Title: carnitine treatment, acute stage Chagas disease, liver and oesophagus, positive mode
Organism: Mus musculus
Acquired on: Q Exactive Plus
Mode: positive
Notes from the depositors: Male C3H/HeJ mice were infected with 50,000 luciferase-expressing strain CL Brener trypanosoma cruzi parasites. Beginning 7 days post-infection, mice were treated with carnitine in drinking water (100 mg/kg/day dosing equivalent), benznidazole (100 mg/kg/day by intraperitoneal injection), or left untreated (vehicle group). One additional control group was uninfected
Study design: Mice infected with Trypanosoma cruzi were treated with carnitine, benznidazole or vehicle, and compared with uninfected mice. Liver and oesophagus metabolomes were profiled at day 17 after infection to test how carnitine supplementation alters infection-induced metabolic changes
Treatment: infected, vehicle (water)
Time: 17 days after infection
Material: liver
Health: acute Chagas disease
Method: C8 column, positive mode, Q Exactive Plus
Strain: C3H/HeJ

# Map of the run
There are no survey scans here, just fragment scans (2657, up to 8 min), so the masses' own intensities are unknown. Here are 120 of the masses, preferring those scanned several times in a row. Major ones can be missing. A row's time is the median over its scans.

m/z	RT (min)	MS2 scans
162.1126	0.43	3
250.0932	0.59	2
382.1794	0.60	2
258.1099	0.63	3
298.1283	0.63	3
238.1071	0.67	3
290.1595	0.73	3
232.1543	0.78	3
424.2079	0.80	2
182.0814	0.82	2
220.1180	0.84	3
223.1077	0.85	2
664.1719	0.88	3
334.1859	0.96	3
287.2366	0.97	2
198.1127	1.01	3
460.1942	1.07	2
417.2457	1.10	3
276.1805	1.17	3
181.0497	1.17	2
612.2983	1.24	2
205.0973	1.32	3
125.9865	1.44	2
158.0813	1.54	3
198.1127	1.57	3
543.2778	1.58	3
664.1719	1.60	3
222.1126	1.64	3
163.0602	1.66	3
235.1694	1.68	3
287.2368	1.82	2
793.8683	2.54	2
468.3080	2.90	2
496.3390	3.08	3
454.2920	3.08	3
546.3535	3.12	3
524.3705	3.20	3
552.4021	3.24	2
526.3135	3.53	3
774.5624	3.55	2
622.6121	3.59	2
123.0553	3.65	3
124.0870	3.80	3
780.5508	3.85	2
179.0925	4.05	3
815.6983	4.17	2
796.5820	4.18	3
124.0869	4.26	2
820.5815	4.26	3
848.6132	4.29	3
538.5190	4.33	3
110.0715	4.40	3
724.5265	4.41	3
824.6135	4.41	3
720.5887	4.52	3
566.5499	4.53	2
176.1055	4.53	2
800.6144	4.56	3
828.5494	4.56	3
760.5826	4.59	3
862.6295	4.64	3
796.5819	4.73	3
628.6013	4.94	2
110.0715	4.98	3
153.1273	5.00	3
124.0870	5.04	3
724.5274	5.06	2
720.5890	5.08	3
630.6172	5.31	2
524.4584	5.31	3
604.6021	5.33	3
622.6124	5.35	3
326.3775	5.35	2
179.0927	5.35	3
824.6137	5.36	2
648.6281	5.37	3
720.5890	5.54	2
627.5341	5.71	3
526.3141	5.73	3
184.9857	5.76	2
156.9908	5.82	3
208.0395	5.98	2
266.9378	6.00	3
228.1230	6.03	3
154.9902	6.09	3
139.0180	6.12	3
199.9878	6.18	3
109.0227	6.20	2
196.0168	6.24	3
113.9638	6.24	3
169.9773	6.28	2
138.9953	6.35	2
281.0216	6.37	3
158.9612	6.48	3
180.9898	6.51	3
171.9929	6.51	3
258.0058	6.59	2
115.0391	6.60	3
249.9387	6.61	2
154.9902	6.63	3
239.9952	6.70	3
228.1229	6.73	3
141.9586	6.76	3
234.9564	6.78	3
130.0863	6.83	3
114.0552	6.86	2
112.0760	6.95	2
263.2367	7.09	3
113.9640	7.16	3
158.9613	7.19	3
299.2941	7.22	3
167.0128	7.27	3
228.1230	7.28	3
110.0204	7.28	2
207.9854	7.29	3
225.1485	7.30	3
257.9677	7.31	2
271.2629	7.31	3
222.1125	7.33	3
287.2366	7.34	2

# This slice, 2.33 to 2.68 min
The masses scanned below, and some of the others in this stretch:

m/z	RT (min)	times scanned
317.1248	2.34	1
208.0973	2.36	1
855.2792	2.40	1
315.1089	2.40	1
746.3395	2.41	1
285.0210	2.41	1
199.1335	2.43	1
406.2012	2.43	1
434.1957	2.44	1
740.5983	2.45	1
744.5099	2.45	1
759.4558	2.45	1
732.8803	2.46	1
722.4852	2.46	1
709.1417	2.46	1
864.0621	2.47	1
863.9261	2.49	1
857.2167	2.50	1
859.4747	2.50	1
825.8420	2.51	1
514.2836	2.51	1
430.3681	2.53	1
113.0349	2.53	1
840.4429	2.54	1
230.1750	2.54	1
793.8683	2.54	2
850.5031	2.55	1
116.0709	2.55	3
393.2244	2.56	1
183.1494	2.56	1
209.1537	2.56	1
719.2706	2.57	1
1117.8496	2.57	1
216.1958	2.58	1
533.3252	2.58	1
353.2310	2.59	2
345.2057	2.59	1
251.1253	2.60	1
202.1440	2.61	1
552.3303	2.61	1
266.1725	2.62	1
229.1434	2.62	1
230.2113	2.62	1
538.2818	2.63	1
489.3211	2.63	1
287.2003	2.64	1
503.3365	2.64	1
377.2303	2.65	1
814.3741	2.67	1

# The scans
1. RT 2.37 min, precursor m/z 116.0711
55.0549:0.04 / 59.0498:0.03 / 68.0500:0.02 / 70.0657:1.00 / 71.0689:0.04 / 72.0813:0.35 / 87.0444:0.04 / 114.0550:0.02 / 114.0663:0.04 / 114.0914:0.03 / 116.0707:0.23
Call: [M+H]+ of C5H9NO2; best candidate, uncertain: Proline, O=C(O)C1CCCN1. Confidence 0.68. Class: Carboxylic acids and derivatives.
Annotated peaks: 55.0549 = C4H7+ loss of CH3NO2 | 70.0657 = C4H8N+ loss of CH2O2 | 72.0813 = C4H10N+ loss of CO2 | 87.0444 = C4H7O2+ loss of CH3N | 116.0707 = precursor
Possible structures for C5H9NO2 [M+H]+ (probability): 68% Proline, O=C(O)C1CCCN1 | 4% 2-imino-3-methylbutanoic acid, CC(C)C(=N)C(=O)O | 3% 2-(prop-1-enylamino)acetic acid, CC=CNCC(=O)O | 25% something else

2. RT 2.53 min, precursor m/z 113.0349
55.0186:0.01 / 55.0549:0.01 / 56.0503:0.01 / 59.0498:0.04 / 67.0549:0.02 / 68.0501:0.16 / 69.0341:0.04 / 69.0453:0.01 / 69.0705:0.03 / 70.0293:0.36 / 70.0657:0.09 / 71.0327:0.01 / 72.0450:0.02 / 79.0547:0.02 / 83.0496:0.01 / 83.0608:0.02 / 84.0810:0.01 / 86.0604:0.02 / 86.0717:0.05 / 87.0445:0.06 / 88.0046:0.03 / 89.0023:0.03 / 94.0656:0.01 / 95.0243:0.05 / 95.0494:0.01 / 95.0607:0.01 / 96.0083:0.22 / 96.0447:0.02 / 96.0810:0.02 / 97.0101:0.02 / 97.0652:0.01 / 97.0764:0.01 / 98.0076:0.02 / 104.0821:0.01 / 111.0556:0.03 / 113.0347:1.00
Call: C4H5N2O2+; most likely C4H4N2O2 as [M+H]+. No structure assigned. Confidence 0.90.
Annotated peaks: 70.0293 = C3H4NO+ loss of HNCO | 95.0243 = C4H3N2O+ loss of H2O | 96.0083 = C4H2NO2+ loss of NH3 | 113.0347 = precursor
Possible structures for C4H4N2O2 [M+H]+ (probability): 23% Uracil, O=c1cc[nH]c(=O)[nH]1 | 77% something else

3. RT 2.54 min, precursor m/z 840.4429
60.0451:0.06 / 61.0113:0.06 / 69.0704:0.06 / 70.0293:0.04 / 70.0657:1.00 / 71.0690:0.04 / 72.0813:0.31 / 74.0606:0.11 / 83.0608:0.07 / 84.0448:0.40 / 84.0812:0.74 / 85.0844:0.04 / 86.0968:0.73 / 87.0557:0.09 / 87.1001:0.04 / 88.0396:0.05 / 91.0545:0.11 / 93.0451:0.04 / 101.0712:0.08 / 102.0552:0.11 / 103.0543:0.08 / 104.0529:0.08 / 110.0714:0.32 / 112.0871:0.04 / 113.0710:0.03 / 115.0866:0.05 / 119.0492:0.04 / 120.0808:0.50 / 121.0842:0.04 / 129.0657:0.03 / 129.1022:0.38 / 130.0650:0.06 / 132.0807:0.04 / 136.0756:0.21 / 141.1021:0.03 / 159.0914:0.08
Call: By mass alone: 159.0914 C10H11N2+, 130.0650 C9H8N+, 120.0808 C8H10N+, 110.0714 C5H8N3+, 103.0543 C8H7+, 102.0552 C4H8NO2+, 101.0712 C4H9N2O+, 91.0545 C7H7+, 87.0557 C3H7N2O+, 86.0968 C5H12N+, 84.0812 C5H10N+, 84.0448 C4H6NO+, 83.0608 C4H7N2+, 74.0606 C3H8NO+, 72.0813 C4H10N+, 70.0657 C4H8N+, 69.0704 C5H9+, 60.0451 C2H6NO+.

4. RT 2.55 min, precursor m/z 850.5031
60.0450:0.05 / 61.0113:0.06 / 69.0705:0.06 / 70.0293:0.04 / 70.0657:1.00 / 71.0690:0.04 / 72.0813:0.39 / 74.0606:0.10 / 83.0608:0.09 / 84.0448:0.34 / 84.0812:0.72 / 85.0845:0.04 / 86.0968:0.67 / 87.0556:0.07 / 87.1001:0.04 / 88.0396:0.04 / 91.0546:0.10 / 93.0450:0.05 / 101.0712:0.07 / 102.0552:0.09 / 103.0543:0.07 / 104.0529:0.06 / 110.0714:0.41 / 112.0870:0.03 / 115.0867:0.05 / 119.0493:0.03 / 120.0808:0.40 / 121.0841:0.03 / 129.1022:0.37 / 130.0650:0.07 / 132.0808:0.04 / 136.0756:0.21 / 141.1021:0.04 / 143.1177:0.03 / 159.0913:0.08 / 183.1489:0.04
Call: By mass alone: 159.0913 C10H11N2+, 130.0650 C9H8N+, 120.0808 C8H10N+, 110.0714 C5H8N3+, 103.0543 C8H7+, 102.0552 C4H8NO2+, 101.0712 C4H9N2O+, 93.0450 C5H5N2+, 91.0546 C7H7+, 87.0556 C3H7N2O+, 86.0968 C5H12N+, 84.0812 C5H10N+, 84.0448 C4H6NO+, 83.0608 C4H7N2+, 74.0606 C3H8NO+, 72.0813 C4H10N+, 70.0657 C4H8N+, 69.0705 C5H9+.

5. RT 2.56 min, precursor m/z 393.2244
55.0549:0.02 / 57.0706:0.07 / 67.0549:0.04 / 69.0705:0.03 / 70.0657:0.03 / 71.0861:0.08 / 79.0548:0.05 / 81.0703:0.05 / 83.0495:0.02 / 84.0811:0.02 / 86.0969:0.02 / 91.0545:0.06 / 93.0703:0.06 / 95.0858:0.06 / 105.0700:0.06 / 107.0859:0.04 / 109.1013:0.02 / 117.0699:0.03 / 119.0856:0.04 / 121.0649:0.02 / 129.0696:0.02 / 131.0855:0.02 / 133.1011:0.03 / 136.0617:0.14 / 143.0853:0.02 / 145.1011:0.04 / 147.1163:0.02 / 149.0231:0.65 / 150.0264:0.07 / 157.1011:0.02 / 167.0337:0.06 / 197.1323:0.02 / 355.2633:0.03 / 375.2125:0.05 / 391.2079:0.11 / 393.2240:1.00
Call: Tentative composition C20H34NaO6+. Confidence 0.50.
Annotated peaks: 57.0706 = C4H9+ | 67.0549 = C5H7+ | 69.0705 = C5H9+ | 71.0861 = C5H11+ | 79.0548 = C6H7+ | 81.0703 = C6H9+ | 91.0545 = C7H7+ | 93.0703 = C7H9+ | 95.0858 = C7H11+ | 105.0700 = C8H9+ | 107.0859 = C8H11+ | 119.0856 = C9H11+ | 133.1011 = C10H13+ | 145.1011 = C11H13+ | 149.0231 = C8H5O3+ | 167.0337 = C8H7O4+ | 393.2240 = precursor

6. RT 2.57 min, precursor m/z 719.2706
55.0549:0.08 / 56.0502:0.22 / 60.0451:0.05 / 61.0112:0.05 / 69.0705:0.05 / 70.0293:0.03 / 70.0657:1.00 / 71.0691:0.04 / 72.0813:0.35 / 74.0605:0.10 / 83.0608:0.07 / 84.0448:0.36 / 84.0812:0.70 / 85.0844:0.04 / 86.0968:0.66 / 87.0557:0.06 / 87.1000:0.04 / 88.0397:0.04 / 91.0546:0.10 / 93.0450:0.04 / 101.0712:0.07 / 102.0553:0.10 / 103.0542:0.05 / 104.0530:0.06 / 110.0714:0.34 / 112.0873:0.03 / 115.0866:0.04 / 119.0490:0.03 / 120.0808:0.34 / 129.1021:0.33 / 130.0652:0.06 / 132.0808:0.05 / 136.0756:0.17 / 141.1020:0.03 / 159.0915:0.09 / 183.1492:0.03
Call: By mass alone: 159.0915 C10H11N2+, 132.0808 C9H10N+, 130.0652 C9H8N+, 120.0808 C8H10N+, 110.0714 C5H8N3+, 103.0542 C8H7+, 102.0553 C4H8NO2+, 101.0712 C4H9N2O+, 91.0546 C7H7+, 87.0557 C3H7N2O+, 86.0968 C5H12N+, 84.0812 C5H10N+, 84.0448 C4H6NO+, 83.0608 C4H7N2+, 74.0605 C3H8NO+, 72.0813 C4H10N+, 70.0657 C4H8N+, 69.0705 C5H9+, 60.0451 C2H6NO+, 56.0502 C3H6N+, 55.0549 C4H7+.

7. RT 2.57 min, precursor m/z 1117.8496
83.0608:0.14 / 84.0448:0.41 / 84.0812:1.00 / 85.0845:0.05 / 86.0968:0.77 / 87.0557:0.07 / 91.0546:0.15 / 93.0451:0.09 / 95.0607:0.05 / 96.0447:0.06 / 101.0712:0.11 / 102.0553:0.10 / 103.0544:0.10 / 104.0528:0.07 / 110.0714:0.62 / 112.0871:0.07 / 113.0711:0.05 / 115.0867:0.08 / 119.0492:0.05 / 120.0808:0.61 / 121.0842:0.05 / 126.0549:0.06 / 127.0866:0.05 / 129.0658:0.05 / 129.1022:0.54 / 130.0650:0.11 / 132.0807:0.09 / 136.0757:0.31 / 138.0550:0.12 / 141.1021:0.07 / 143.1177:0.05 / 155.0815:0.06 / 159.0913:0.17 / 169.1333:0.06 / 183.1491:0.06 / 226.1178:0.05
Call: By mass alone: 159.0913 C10H11N2+, 132.0807 C9H10N+, 130.0650 C9H8N+, 129.0658 C5H9N2O2+, 120.0808 C8H10N+, 115.0867 C5H11N2O+, 112.0871 C5H10N3+, 110.0714 C5H8N3+, 103.0544 C8H7+, 102.0553 C4H8NO2+, 101.0712 C4H9N2O+, 96.0447 C5H6NO+, 95.0607 C5H7N2+, 93.0451 C5H5N2+, 91.0546 C7H7+, 87.0557 C3H7N2O+, 86.0968 C5H12N+, 84.0812 C5H10N+, 84.0448 C4H6NO+, 83.0608 C4H7N2+.

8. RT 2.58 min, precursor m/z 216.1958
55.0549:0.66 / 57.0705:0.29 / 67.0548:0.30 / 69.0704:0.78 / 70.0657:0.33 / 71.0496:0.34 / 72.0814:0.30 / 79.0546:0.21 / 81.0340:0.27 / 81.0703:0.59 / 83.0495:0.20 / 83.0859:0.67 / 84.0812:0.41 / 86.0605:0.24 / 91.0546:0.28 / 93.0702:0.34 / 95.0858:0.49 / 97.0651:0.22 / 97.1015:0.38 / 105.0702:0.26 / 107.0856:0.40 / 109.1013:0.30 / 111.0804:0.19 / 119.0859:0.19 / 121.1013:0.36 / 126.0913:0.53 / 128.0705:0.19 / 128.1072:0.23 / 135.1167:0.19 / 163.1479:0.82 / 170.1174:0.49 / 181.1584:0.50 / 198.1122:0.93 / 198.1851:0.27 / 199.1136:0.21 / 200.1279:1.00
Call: Ion formula C12H26NO2+; adduct and structure open. Confidence 1.00.
Annotated peaks: 55.0549 = C4H7+ | 57.0705 = C4H9+ | 67.0548 = C5H7+ | 69.0704 = C5H9+ | 71.0496 = C4H7O+ | 79.0546 = C6H7+ | 81.0340 = C5H5O+ | 81.0703 = C6H9+ | 83.0495 = C5H7O+ | 83.0859 = C6H11+ | 91.0546 = C7H7+ | 93.0702 = C7H9+ | 95.0858 = C7H11+ | 97.0651 = C6H9O+ | 97.1015 = C7H13+ | 105.0702 = C8H9+ | 107.0856 = C8H11+ | 109.1013 = C8H13+ | 111.0804 = C7H11O+ | 121.1013 = C9H13+ | 135.1167 = C10H15+ | 163.1479 = C12H19+ loss of 2 H2O + NH3 | 181.1584 = C12H21O+ loss of H2O + NH3 | 198.1851 = C12H24NO+ loss of H2O

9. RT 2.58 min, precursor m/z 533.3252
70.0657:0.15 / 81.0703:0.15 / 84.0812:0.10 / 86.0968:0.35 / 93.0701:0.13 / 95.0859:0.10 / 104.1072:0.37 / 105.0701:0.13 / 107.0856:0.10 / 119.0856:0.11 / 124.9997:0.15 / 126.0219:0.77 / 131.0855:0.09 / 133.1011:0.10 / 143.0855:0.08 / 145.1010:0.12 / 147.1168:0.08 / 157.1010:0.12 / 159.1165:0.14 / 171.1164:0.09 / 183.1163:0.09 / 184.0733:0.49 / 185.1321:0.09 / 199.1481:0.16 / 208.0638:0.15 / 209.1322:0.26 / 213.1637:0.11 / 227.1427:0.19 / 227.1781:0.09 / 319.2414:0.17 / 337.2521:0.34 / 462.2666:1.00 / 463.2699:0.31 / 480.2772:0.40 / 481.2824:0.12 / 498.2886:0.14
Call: C26H45NO7S, [M+NH4]+: Taurocholic acid or an isomer (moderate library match). O=C(CCC(C)C1CCC2C3C(O)CC4CC(O)CCC4(C)C3CC(O)C12C)NCCS(=O)(=O)O. Belongs to Steroids and steroid derivatives.
Annotated peaks: 81.0703 = C6H9+ | 93.0701 = C7H9+ | 95.0859 = C7H11+ | 105.0701 = C8H9+ | 107.0856 = C8H11+ | 119.0856 = C9H11+ | 126.0219 = C2H8NO3S+ | 131.0855 = C10H11+ | 133.1011 = C10H13+ | 143.0855 = C11H11+ | 145.1010 = C11H13+ | 147.1168 = C11H15+ | 157.1010 = C12H13+ | 159.1165 = C12H15+ | 171.1164 = C13H15+ | 183.1163 = C14H15+ | 185.1321 = C14H17+ | 199.1481 = C15H19+ | 208.0638 = C7H14NO4S+ | 213.1637 = C16H21+ | 227.1427 = C16H19O+ | 462.2666 = C26H40NO4S+ | 480.2772 = C26H42NO5S+ loss of 2 H2O + NH3 | 498.2886 = C26H44NO6S+ loss of H2O + NH3

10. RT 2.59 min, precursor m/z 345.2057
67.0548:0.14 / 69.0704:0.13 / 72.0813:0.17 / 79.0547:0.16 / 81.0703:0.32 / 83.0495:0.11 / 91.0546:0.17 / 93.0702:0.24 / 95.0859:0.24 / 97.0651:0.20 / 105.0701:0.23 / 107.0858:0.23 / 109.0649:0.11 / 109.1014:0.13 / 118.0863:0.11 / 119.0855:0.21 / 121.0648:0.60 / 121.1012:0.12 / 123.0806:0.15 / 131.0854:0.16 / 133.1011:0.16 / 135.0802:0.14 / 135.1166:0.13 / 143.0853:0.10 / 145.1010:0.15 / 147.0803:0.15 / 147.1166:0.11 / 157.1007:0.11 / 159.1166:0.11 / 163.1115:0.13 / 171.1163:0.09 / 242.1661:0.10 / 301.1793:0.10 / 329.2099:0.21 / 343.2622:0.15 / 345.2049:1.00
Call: By mass alone: 159.1166 C12H15+, 147.1166 C11H15+, 145.1010 C11H13+, 143.0853 C11H11+, 135.1166 C10H15+, 133.1011 C10H13+, 131.0854 C10H11+, 123.0806 C8H11O+, 121.1012 C9H13+, 119.0855 C9H11+, 118.0863 C5H12NO2+, 109.1014 C8H13+, 107.0858 C8H11+, 105.0701 C8H9+, 97.0651 C6H9O+, 95.0859 C7H11+, 93.0702 C7H9+, 91.0546 C7H7+, 83.0495 C5H7O+, 81.0703 C6H9+, 79.0547 C6H7+, 72.0813 C4H10N+, 69.0704 C5H9+, 67.0548 C5H7+.

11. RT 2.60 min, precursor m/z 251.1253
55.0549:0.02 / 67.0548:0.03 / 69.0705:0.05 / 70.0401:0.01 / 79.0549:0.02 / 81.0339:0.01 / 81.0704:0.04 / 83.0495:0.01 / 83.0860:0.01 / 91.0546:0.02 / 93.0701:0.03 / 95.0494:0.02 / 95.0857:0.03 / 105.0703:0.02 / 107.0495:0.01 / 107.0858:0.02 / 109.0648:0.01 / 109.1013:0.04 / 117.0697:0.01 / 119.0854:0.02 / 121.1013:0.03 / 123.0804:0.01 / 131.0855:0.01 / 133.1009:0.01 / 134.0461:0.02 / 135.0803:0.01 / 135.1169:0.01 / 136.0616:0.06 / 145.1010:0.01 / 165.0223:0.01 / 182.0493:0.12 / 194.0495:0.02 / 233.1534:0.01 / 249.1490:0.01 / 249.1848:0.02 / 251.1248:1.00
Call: C12H20NaO4+; most likely C12H20O4 as [M+Na]+. No structure assigned. Another ion of the same compound would help confirm this. Confidence 0.84.
Annotated peaks: 55.0549 = C4H7+ | 67.0548 = C5H7+ | 69.0705 = C5H9+ | 79.0549 = C6H7+ | 81.0339 = C5H5O+ | 81.0704 = C6H9+ | 83.0495 = C5H7O+ | 83.0860 = C6H11+ | 91.0546 = C7H7+ | 93.0701 = C7H9+ | 95.0494 = C6H7O+ | 95.0857 = C7H11+ | 105.0703 = C8H9+ | 107.0495 = C7H7O+ | 107.0858 = C8H11+ | 109.0648 = C7H9O+ | 109.1013 = C8H13+ | 117.0697 = C9H9+ | 119.0854 = C9H11+ | 121.1013 = C9H13+ | 123.0804 = C8H11O+ | 131.0855 = C10H11+ | 133.1009 = C10H13+ | 135.0803 = C9H11O+ | 135.1169 = C10H15+ | 145.1010 = C11H13+ | 251.1248 = precursor

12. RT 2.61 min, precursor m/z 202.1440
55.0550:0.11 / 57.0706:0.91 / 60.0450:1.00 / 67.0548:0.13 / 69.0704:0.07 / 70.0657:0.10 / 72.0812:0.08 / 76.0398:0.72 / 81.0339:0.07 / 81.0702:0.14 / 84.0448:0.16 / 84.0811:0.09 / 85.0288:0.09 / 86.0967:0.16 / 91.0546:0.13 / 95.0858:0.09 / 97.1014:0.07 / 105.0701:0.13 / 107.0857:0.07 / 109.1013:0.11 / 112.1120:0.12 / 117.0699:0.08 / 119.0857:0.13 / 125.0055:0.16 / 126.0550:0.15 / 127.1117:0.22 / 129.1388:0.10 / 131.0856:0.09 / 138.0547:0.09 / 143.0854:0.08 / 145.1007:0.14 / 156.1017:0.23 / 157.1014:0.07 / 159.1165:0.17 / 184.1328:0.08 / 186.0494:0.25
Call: C10H20NO3+; most likely C10H19NO3 as [M+H]+. No structure assigned. Confidence 0.96.
Annotated peaks: 55.0550 = C4H7+ | 57.0706 = C4H9+ | 60.0450 = C2H6NO+ | 67.0548 = C5H7+ | 69.0704 = C5H9+ | 70.0657 = C4H8N+ | 72.0812 = C4H10N+ | 76.0398 = C2H6NO2+ | 81.0339 = C5H5O+ | 81.0702 = C6H9+ | 84.0448 = C4H6NO+ | 84.0811 = C5H10N+ | 85.0288 = C4H5O2+ | 86.0967 = C5H12N+ | 91.0546 = C7H7+ | 95.0858 = C7H11+ | 97.1014 = C7H13+ | 105.0701 = C8H9+ | 107.0857 = C8H11+ | 109.1013 = C8H13+ loss of C2H7NO3 | 112.1120 = C7H14N+ loss of C3H6O3 | 117.0699 = C9H9+ | 119.0857 = C9H11+ | 127.1117 = C8H15O+ loss of C2H5NO2 | 131.0856 = C10H11+ | 156.1017 = C8H14NO2+ loss of C2H6O | 184.1328 = C10H18NO2+ loss of H2O

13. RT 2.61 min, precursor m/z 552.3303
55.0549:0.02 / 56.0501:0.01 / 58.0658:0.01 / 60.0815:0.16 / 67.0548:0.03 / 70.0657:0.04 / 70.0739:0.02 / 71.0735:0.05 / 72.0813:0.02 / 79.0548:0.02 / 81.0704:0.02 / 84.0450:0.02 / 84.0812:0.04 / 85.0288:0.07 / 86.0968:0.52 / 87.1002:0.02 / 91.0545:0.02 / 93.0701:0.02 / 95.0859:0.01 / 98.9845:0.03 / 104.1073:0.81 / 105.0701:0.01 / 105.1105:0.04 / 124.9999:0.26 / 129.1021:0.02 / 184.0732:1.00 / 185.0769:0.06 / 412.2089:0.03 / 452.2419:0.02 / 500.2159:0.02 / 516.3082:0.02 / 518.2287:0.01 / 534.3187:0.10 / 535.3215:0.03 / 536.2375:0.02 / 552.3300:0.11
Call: Tentatively the lipid LPC 18:2;O2 (C26H50NO9P, [M+H]+). Confidence 0.89.
Annotated peaks: 60.0815 = C3H10N+ | 70.0657 = C4H8N+ | 84.0812 = C5H10N+ | 85.0288 = C4H5O2+ | 86.0968 = C5H12N+ | 104.1073 = C5H14NO+ | 124.9999 = C2H6O4P+ | 184.0732 = C5H15NO4P+ | 534.3187 = C26H49NO8P+ loss of H2O | 552.3300 = precursor

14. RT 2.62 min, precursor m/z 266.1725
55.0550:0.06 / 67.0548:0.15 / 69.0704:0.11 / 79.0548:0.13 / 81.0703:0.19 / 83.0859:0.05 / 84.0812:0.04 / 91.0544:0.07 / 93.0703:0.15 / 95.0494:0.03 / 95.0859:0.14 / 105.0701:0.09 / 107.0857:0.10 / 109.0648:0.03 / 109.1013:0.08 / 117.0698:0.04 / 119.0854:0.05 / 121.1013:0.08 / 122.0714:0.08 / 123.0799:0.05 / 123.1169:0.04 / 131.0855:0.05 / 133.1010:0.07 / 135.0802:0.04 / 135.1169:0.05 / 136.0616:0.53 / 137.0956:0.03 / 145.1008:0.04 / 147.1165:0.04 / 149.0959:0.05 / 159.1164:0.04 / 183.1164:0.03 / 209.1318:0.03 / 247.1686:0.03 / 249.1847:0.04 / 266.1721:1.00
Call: Ion formula C13H25NNaO3+; adduct and structure open. Another ion of the same compound would help confirm this. Confidence 0.96.
Annotated peaks: 55.0550 = C4H7+ | 67.0548 = C5H7+ | 69.0704 = C5H9+ | 79.0548 = C6H7+ | 81.0703 = C6H9+ | 83.0859 = C6H11+ | 84.0812 = C5H10N+ | 91.0544 = C7H7+ | 93.0703 = C7H9+ | 95.0494 = C6H7O+ | 95.0859 = C7H11+ | 105.0701 = C8H9+ | 107.0857 = C8H11+ | 109.0648 = C7H9O+ | 109.1013 = C8H13+ | 117.0698 = C9H9+ | 119.0854 = C9H11+ | 121.1013 = C9H13+ | 123.0799 = C8H11O+ | 123.1169 = C9H15+ | 131.0855 = C10H11+ | 133.1010 = C10H13+ | 135.0802 = C9H11O+ | 135.1169 = C10H15+ | 137.0956 = C9H13O+ | 145.1008 = C11H13+ | 147.1165 = C11H15+ | 149.0959 = C10H13O+ | 159.1164 = C12H15+ | 266.1721 = precursor

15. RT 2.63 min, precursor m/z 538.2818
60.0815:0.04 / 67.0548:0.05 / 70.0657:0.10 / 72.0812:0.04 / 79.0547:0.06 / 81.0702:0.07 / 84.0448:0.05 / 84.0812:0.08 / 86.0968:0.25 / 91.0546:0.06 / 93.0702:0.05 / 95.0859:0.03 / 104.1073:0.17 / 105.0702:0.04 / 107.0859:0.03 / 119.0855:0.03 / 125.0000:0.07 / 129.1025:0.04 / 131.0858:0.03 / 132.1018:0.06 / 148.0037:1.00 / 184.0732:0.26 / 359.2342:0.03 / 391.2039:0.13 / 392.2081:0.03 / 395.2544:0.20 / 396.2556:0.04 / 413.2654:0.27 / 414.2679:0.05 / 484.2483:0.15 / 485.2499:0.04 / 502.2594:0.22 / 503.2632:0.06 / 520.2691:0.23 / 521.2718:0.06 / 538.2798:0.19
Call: Elutes with scan 9, and the two masses fit one molecule, C26H45NO7S, as [M+NH4]+ there and [M+Na]+ here. Tentative: Taurocholic acid (C26H45NO7S, [M+Na]+), CC(CCC(=O)NCCS(=O)(=O)O)C1CCC2C3C(O)CC4CC(O)CCC4(C)C3CC(O)C12C, or a close isomer. Compound class: Lipids and lipid-like molecules / Steroids and steroid derivatives.
Annotated peaks: 107.0859 = C8H11+ | 413.2654 = C24H38NaO4+ | 520.2691 = C26H43NNaO6S+ loss of H2O | 538.2798 = precursor

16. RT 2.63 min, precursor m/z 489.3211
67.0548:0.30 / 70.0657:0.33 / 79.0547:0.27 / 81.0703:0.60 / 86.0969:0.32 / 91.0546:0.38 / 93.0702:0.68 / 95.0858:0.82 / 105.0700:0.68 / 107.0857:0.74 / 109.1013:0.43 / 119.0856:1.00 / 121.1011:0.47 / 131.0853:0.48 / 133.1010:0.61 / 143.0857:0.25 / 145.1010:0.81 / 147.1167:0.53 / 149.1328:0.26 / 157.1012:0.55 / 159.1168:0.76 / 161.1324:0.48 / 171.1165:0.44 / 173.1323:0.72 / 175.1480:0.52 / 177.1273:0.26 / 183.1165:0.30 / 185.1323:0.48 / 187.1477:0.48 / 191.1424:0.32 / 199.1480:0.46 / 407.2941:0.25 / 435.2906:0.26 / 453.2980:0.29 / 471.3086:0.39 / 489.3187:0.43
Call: Precursor loses 3 H2O to 435.2906. By mass alone: 173.1323 C13H17+, 171.1165 C13H15+, 161.1324 C12H17+, 159.1168 C12H15+, 157.1012 C12H13+, 149.1328 C11H17+, 147.1167 C11H15+, 145.1010 C11H13+, 143.0857 C11H11+, 133.1010 C10H13+, 131.0853 C10H11+, 121.1011 C9H13+, 119.0856 C9H11+, 109.1013 C8H13+, 107.0857 C8H11+, 105.0700 C8H9+, 95.0858 C7H11+, 93.0702 C7H9+, 91.0546 C7H7+, 86.0969 C5H12N+, 81.0703 C6H9+, 79.0547 C6H7+, 70.0657 C4H8N+, 67.0548 C5H7+.

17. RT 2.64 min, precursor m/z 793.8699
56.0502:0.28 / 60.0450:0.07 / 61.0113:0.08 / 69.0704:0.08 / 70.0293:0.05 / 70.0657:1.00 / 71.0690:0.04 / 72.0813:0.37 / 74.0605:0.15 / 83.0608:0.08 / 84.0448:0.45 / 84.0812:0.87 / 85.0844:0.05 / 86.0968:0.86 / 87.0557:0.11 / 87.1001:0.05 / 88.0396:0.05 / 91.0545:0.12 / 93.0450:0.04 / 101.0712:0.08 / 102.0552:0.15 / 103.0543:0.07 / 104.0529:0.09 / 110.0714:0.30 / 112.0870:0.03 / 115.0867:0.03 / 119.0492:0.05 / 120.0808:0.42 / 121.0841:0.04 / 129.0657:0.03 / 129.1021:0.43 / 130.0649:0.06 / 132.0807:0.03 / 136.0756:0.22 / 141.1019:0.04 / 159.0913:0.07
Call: By mass alone: 159.0913 C10H11N2+, 130.0649 C9H8N+, 120.0808 C8H10N+, 110.0714 C5H8N3+, 103.0543 C8H7+, 102.0552 C4H8NO2+, 101.0712 C4H9N2O+, 91.0545 C7H7+, 87.0557 C3H7N2O+, 86.0968 C5H12N+, 84.0812 C5H10N+, 84.0448 C4H6NO+, 83.0608 C4H7N2+, 74.0605 C3H8NO+, 72.0813 C4H10N+, 70.0657 C4H8N+, 70.0293 C3H4NO+, 69.0704 C5H9+, 60.0450 C2H6NO+, 56.0502 C3H6N+.

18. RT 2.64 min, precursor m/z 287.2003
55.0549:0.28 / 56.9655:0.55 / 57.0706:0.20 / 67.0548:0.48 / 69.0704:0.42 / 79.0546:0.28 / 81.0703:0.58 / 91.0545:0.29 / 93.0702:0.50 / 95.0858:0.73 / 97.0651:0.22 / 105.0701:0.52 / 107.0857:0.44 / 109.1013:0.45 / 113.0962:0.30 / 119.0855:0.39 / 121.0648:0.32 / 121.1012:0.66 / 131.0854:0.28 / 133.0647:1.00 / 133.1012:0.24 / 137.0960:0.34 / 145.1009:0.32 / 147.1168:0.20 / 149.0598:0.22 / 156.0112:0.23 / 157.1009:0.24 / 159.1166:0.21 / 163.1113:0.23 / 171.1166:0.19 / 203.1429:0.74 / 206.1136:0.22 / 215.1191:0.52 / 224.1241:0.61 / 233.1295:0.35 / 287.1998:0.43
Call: Ion formula C19H27O2+; adduct and structure open. Confidence 0.99.
Annotated peaks: 55.0549 = C4H7+ | 57.0706 = C4H9+ | 67.0548 = C5H7+ | 69.0704 = C5H9+ | 79.0546 = C6H7+ | 81.0703 = C6H9+ | 91.0545 = C7H7+ | 93.0702 = C7H9+ | 95.0858 = C7H11+ | 97.0651 = C6H9O+ | 105.0701 = C8H9+ | 107.0857 = C8H11+ | 109.1013 = C8H13+ | 113.0962 = C7H13O+ | 119.0855 = C9H11+ | 121.0648 = C8H9O+ | 121.1012 = C9H13+ | 131.0854 = C10H11+ | 133.0647 = C9H9O+ | 133.1012 = C10H13+ | 137.0960 = C9H13O+ | 145.1009 = C11H13+ | 147.1168 = C11H15+ | 149.0598 = C9H9O2+ | 157.1009 = C12H13+ | 159.1166 = C12H15+ | 163.1113 = C11H15O+ | 171.1166 = C13H15+ | 203.1429 = C14H19O+ loss of C5H8O | 287.1998 = precursor

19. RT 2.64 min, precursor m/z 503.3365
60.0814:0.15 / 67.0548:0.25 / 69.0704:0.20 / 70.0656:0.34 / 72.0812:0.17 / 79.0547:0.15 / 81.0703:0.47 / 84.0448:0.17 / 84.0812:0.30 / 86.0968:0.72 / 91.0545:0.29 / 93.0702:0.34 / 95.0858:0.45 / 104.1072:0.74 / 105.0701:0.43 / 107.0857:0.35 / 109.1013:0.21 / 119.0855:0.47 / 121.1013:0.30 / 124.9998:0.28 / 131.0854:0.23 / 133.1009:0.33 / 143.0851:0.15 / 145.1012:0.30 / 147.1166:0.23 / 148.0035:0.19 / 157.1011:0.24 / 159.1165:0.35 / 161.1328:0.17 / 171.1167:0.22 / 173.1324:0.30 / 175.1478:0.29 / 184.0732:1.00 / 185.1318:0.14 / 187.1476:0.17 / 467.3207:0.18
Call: By mass alone: 173.1324 C13H17+, 171.1167 C13H15+, 161.1328 C12H17+, 159.1165 C12H15+, 157.1011 C12H13+, 147.1166 C11H15+, 145.1012 C11H13+, 143.0851 C11H11+, 133.1009 C10H13+, 131.0854 C10H11+, 121.1013 C9H13+, 119.0855 C9H11+, 109.1013 C8H13+, 107.0857 C8H11+, 105.0701 C8H9+, 104.1072 C5H14NO+, 95.0858 C7H11+, 93.0702 C7H9+, 91.0545 C7H7+, 86.0968 C5H12N+, 84.0812 C5H10N+, 84.0448 C4H6NO+, 81.0703 C6H9+, 79.0547 C6H7+, 72.0812 C4H10N+, 70.0656 C4H8N+, 69.0704 C5H9+, 67.0548 C5H7+, 60.0814 C3H10N+.

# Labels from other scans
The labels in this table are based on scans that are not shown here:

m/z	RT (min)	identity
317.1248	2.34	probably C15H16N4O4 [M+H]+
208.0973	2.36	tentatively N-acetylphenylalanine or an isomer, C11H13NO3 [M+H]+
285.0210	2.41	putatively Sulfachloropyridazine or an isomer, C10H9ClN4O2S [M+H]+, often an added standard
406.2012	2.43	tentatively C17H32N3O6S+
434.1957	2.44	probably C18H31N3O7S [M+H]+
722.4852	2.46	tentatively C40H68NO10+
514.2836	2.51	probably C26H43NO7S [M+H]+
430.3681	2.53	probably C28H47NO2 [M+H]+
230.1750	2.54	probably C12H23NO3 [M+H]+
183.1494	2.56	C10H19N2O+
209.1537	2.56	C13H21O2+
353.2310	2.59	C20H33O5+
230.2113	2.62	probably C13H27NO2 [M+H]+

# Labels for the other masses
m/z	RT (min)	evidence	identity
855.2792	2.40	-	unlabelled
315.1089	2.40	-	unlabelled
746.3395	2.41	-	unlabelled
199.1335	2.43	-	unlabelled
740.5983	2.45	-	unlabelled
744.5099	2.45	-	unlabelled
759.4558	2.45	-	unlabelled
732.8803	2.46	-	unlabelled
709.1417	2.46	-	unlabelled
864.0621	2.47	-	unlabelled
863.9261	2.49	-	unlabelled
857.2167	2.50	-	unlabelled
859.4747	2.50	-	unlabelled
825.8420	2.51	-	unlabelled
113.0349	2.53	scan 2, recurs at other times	probably C4H4N2O2 [M+H]+ (perhaps background, or a peak's tail)
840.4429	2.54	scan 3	unlabelled
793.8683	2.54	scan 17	unlabelled
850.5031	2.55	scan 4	unlabelled
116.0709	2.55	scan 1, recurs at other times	tentatively Proline, C5H9NO2 [M+H]+ (perhaps background, or a peak's tail)
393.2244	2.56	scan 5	tentatively C20H34NaO6+
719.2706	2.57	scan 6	unlabelled
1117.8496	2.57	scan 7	unlabelled
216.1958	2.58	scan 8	C12H26NO2+
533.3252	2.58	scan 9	tentatively Taurocholic acid or an isomer, C26H45NO7S [M+NH4]+
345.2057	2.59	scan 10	unlabelled
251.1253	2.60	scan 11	probably C12H20O4 [M+Na]+
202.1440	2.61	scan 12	probably C10H19NO3 [M+H]+
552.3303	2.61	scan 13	tentatively LPC 18:2;O2, C26H50NO9P [M+H]+
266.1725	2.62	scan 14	probably C13H25NNaO3+
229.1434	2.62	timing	probably [M+H]+ of the molecule that gives 251.1253 (C12H20O4)
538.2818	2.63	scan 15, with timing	probably [M+Na]+ of the molecule that gives 533.3252 (tentatively Taurocholic acid or an isomer)
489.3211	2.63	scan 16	unlabelled
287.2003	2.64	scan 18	C19H27O2+
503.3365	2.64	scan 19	unlabelled
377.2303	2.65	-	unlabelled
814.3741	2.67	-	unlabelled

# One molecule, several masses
- At 2.58 min, 2 masses probably come from one molecule, tentatively Taurocholic acid or an isomer (C26H45NO7S): 533.3252 [M+NH4]+ and 538.2818 [M+Na]+.
- At 2.60 min, 2 masses probably come from one molecule, C12H20O4: 251.1253 [M+Na]+ and 229.1434 [M+H]+.